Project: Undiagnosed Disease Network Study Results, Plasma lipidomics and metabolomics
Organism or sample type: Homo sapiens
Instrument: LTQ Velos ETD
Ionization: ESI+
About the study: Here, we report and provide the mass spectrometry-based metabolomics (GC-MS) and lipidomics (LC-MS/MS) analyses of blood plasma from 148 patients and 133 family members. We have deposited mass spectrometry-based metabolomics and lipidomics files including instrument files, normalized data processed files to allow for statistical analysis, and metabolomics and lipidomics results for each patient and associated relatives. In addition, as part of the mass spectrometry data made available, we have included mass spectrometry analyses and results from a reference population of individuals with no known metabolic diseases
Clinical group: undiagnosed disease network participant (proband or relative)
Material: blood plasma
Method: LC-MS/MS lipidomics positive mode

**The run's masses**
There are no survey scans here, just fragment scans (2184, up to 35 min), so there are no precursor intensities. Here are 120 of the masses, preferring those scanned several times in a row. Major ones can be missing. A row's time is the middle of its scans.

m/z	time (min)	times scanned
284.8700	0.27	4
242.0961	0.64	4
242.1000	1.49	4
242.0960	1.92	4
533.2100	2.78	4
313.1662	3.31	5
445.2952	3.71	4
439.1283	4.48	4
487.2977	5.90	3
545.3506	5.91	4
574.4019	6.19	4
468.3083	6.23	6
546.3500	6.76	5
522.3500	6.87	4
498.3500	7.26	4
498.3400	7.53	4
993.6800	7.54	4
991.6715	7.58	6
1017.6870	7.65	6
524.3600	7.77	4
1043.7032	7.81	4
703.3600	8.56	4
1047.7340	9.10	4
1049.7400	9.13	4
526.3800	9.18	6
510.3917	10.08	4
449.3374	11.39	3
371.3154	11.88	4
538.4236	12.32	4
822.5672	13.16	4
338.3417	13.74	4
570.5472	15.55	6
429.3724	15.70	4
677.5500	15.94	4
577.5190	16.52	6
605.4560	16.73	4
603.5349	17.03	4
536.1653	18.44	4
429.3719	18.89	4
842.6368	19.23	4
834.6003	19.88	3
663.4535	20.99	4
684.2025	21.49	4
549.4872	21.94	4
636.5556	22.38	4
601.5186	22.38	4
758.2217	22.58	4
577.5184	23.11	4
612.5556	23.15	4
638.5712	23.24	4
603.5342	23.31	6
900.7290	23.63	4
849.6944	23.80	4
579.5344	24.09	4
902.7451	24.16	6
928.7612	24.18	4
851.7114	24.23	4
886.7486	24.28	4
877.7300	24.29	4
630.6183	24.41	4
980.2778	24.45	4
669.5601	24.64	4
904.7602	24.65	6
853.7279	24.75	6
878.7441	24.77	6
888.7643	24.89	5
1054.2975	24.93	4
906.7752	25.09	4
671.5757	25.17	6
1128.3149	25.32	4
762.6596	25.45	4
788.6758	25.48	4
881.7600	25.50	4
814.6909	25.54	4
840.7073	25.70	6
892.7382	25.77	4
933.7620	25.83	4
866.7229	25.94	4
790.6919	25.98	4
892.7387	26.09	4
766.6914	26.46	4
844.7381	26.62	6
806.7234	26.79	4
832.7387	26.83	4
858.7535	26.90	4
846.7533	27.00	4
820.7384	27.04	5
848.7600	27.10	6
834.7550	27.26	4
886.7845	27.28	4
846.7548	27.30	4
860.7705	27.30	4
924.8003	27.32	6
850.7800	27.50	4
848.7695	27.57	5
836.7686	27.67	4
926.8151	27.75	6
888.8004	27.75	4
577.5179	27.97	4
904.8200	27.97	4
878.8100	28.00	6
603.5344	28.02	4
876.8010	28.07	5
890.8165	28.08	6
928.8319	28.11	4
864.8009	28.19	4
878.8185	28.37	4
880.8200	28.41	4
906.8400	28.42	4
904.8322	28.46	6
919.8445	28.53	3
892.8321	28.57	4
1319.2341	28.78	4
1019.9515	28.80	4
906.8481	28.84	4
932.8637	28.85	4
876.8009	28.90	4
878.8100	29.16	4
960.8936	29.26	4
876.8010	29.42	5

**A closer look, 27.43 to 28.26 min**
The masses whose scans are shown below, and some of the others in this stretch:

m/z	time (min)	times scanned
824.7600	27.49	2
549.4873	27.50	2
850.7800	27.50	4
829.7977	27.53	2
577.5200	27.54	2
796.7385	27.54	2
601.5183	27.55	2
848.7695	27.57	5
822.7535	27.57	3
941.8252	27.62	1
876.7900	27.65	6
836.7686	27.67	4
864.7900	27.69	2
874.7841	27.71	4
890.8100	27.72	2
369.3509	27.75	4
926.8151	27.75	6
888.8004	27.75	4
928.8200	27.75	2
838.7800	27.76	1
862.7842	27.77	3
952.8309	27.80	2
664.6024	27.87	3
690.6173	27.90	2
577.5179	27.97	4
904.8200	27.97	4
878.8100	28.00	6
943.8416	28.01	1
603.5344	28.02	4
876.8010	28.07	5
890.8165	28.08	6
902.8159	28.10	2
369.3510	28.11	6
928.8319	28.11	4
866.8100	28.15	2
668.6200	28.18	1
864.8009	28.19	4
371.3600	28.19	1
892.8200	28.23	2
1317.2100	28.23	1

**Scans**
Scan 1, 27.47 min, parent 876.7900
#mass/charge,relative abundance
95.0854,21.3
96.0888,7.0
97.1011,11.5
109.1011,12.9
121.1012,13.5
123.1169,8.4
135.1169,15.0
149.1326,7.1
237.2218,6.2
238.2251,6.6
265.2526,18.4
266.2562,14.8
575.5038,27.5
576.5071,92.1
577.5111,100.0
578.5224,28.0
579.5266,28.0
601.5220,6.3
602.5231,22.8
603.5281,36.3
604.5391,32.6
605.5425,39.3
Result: Best ion formula, uncertain: C55H104NO6+. What was isolated is the M+2 isotope of that ion.

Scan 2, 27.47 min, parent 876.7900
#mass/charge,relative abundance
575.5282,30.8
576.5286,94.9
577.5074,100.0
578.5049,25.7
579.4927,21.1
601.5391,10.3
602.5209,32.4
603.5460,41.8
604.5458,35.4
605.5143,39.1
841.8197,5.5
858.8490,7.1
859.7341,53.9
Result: Best ion formula, uncertain: C55H104NO6+. What was isolated is the M+2 isotope of that ion.

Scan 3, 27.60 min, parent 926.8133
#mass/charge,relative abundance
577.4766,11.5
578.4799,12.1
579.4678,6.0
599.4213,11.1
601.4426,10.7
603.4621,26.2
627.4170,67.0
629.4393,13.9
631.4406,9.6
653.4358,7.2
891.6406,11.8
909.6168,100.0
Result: Composition C59H108NO6+; not identified further. A better scan would help confirm this. Some main peaks are unassigned, so the spectrum may be mixed.

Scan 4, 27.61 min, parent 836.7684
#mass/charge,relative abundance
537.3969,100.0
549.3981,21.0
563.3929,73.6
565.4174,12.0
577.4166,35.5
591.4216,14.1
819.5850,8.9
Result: Composition C52H102NO6+; not identified further. A better scan would help confirm this. Some main peaks are unassigned, so the spectrum may be mixed.

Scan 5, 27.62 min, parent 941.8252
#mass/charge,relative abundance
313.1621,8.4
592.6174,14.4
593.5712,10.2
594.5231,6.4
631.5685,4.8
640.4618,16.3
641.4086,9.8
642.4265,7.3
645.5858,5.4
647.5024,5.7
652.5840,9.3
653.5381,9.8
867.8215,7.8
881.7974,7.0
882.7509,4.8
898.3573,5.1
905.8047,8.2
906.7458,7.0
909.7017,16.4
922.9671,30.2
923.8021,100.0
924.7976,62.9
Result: Composition C59H109N2O6+; not identified further. This ion alone may not settle the call.

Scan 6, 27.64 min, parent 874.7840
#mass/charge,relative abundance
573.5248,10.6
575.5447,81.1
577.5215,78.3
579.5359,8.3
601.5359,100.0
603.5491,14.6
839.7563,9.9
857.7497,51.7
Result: Best ion formula, uncertain: C55H104NO6+.

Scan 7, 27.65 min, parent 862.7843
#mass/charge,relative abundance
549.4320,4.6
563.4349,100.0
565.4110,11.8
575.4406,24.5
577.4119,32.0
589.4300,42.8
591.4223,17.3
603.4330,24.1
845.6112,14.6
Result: Composition C54H104NO6+; not identified further. A better scan would help confirm this. Some main peaks are unassigned, so the spectrum may be mixed.

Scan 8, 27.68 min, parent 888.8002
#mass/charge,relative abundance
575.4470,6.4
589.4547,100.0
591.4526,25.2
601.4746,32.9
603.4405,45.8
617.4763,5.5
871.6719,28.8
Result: Best ion formula, uncertain: C56H106NO6+. A better scan would help confirm this. Some main peaks are unassigned, so the spectrum may be mixed.

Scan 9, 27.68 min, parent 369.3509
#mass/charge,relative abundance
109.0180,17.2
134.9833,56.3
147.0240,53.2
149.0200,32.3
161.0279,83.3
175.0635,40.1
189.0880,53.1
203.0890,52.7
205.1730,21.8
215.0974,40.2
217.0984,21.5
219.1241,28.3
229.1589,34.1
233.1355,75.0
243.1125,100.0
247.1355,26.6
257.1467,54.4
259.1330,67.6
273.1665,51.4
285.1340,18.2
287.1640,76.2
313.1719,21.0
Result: Composition C27H45+; not identified further. A better scan would help confirm this. Some main peaks are unassigned, so the spectrum may be mixed.

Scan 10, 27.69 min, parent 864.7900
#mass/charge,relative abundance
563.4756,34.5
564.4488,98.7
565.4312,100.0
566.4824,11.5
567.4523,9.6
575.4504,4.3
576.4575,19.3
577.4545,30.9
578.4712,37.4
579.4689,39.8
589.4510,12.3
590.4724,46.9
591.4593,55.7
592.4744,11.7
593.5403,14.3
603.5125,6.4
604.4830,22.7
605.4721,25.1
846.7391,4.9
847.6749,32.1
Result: Best ion formula, uncertain: C54H104NO6+. What was isolated is the M+2 isotope of that ion.

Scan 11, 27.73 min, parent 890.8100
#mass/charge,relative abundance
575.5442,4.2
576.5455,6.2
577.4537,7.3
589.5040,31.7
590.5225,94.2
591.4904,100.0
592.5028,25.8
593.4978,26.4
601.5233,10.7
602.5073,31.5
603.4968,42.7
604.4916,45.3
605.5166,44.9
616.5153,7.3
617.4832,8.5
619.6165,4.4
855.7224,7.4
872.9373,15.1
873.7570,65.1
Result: Best ion formula, uncertain: C56H106NO6+. What was isolated is the M+2 isotope of that ion.

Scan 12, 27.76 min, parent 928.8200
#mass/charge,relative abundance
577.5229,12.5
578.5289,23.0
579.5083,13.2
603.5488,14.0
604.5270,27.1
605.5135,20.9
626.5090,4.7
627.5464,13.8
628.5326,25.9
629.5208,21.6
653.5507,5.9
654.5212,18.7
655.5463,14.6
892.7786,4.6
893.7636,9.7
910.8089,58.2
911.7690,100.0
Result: Best ion formula, uncertain: C59H108NO6+. What was isolated is the M+2 isotope of that ion.

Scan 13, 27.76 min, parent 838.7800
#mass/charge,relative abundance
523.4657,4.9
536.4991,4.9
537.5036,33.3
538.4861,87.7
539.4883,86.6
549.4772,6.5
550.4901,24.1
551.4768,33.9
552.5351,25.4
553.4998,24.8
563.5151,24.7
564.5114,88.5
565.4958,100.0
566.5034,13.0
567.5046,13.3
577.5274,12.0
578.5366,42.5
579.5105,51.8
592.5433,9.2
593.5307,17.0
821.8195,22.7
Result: Best ion formula, uncertain: C52H102NO6+. What was isolated is the M+2 isotope of that ion.

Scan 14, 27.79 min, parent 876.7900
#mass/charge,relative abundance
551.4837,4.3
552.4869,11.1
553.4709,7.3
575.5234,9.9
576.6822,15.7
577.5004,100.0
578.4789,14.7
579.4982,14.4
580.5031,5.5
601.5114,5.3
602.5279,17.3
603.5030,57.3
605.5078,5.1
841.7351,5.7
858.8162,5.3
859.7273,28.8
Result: Best ion formula, uncertain: C55H104NO6+. What was isolated is the M+2 isotope of that ion.

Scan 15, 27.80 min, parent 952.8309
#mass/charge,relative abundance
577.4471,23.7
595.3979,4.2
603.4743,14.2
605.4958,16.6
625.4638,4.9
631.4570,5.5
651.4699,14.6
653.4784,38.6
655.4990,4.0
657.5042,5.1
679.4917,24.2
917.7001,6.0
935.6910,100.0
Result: Best ion formula, uncertain: C61H110NO6+. Some main peaks are unassigned, so the spectrum may be mixed.

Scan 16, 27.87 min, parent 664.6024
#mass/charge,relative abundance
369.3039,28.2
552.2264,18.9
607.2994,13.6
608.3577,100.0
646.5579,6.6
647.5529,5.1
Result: Best ion formula, uncertain: C45H78NO2+. A better scan would help confirm this. Some main peaks are unassigned, so the spectrum may be mixed.

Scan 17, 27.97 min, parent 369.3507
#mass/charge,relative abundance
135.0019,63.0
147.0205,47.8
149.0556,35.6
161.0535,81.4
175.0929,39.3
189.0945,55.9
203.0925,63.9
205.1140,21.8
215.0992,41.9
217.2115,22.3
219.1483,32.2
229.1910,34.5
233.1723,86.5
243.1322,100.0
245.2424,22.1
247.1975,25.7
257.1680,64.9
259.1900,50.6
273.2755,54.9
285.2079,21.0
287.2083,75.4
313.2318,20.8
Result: Composition C27H45+; not identified further. A better scan would help confirm this. Some main peaks are unassigned, so the spectrum may be mixed.

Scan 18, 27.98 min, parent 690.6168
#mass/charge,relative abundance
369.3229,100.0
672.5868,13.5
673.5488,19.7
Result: Best ion formula, uncertain: C47H80NO2+. A better scan would help confirm this. Some main peaks are unassigned, so the spectrum may be mixed.

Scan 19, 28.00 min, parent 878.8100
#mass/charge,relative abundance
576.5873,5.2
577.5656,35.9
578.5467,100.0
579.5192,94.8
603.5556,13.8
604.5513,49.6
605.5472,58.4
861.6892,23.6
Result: Best ion formula, uncertain: C55H106NO6+. What was isolated is the M+2 isotope of that ion.

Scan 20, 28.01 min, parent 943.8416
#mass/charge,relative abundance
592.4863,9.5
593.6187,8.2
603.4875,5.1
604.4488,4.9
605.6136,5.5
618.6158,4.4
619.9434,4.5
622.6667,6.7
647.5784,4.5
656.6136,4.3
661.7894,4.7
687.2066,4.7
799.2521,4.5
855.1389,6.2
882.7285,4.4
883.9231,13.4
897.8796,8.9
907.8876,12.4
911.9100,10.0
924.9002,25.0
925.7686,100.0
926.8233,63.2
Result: Composition C59H111N2O6+; not identified further. This ion alone may not settle the call.

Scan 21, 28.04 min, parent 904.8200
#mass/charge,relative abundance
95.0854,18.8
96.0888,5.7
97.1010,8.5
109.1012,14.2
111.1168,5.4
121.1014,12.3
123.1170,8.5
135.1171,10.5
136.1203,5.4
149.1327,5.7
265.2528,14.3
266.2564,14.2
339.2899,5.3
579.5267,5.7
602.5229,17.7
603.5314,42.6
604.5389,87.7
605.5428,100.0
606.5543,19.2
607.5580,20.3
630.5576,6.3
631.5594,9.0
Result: Composition C57H108NO6+; not identified further. What was isolated is the M+2 isotope of that ion.

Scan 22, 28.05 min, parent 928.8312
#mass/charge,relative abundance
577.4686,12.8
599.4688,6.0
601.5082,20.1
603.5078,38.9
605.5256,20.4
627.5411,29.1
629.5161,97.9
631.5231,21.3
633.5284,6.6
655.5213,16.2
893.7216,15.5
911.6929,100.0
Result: Composition C59H110NO6+; not identified further. Some main peaks are unassigned, so the spectrum may be mixed.

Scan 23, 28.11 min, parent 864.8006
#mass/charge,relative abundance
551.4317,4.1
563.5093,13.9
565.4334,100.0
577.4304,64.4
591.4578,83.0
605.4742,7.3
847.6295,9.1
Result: Best ion formula, uncertain: C54H106NO6+. A better scan would help confirm this. Some main peaks are unassigned, so the spectrum may be mixed.

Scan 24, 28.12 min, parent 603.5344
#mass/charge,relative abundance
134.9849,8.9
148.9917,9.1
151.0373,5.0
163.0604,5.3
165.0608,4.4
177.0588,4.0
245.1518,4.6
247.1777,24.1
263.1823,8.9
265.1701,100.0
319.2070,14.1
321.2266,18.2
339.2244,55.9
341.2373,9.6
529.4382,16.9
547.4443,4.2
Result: Best ion formula, uncertain: C39H71O4+. A better scan would help confirm this. Some main peaks are unassigned, so the spectrum may be mixed.

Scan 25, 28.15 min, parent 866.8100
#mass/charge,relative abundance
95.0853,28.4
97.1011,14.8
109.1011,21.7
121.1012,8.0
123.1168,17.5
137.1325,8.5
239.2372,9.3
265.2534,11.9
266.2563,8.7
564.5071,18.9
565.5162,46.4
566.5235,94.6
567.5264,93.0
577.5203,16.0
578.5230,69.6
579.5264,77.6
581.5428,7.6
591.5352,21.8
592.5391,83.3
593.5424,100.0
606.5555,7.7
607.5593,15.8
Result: Best ion formula, uncertain: C54H106NO6+. What was isolated is the M+2 isotope of that ion.

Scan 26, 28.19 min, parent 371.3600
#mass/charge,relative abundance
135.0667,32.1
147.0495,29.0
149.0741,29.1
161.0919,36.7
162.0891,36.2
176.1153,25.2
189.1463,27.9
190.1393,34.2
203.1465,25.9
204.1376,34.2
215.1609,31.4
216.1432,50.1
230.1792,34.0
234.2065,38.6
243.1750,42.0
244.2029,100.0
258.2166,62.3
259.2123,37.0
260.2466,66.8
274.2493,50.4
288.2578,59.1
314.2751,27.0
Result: Fragments with one fitting formula: 161.0919 C6H13N2O3+, 135.0667 C6H7N4+. No confident formula. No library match.

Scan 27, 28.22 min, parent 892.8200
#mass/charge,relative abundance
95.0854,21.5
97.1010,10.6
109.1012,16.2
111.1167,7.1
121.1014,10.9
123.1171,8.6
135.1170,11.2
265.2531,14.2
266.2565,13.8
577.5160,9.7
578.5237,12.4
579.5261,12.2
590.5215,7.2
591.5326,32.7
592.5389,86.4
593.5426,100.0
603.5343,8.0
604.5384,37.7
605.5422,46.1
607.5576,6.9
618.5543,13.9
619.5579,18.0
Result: Best ion formula, uncertain: C56H108NO6+. What was isolated is the M+2 isotope of that ion.

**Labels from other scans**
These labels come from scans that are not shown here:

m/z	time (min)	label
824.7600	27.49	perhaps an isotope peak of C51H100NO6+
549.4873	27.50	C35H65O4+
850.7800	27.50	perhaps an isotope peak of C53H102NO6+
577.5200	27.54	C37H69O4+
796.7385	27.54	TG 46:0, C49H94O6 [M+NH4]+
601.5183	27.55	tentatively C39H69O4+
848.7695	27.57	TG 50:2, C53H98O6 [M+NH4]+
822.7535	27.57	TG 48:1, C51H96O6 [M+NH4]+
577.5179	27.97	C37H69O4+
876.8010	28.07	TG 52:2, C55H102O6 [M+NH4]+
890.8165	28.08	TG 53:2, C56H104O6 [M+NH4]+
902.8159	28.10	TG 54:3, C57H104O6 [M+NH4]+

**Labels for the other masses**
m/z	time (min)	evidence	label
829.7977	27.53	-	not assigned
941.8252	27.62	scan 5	probably C59H109N2O6+
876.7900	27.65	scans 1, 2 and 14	perhaps an isotope peak of C55H104NO6+
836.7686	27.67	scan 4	probably C52H102NO6+ (the spectrum may be mixed)
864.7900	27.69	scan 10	perhaps an isotope peak of C54H104NO6+
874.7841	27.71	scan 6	tentatively C55H104NO6+
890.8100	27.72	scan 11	perhaps an isotope peak of C56H106NO6+
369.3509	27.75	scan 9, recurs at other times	probably C27H45+ (the spectrum may be mixed) (perhaps background, or a peak's tail)
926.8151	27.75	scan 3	probably C59H108NO6+ (the spectrum may be mixed)
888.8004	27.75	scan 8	tentatively C56H106NO6+ (the spectrum may be mixed)
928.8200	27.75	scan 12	perhaps an isotope peak of C59H108NO6+
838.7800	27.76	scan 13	perhaps an isotope peak of C52H102NO6+
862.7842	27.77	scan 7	probably C54H104NO6+ (the spectrum may be mixed)
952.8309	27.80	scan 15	tentatively C61H110NO6+ (the spectrum may be mixed)
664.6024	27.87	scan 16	tentatively C45H78NO2+ (the spectrum may be mixed)
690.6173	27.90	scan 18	tentatively C47H80NO2+ (the spectrum may be mixed)
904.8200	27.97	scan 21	perhaps an isotope peak of C57H108NO6+
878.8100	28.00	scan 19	perhaps an isotope peak of C55H106NO6+
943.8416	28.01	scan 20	probably C59H111N2O6+
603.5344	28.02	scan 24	tentatively C39H71O4+ (the spectrum may be mixed)
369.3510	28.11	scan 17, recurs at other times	probably C27H45+ (the spectrum may be mixed) (perhaps background, or a peak's tail)
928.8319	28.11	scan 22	probably C59H110NO6+ (the spectrum may be mixed)
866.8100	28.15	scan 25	perhaps an isotope peak of C54H106NO6+
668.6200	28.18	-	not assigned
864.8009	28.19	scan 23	tentatively C54H106NO6+ (the spectrum may be mixed)
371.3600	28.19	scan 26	not assigned
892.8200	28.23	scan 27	perhaps an isotope peak of C56H108NO6+
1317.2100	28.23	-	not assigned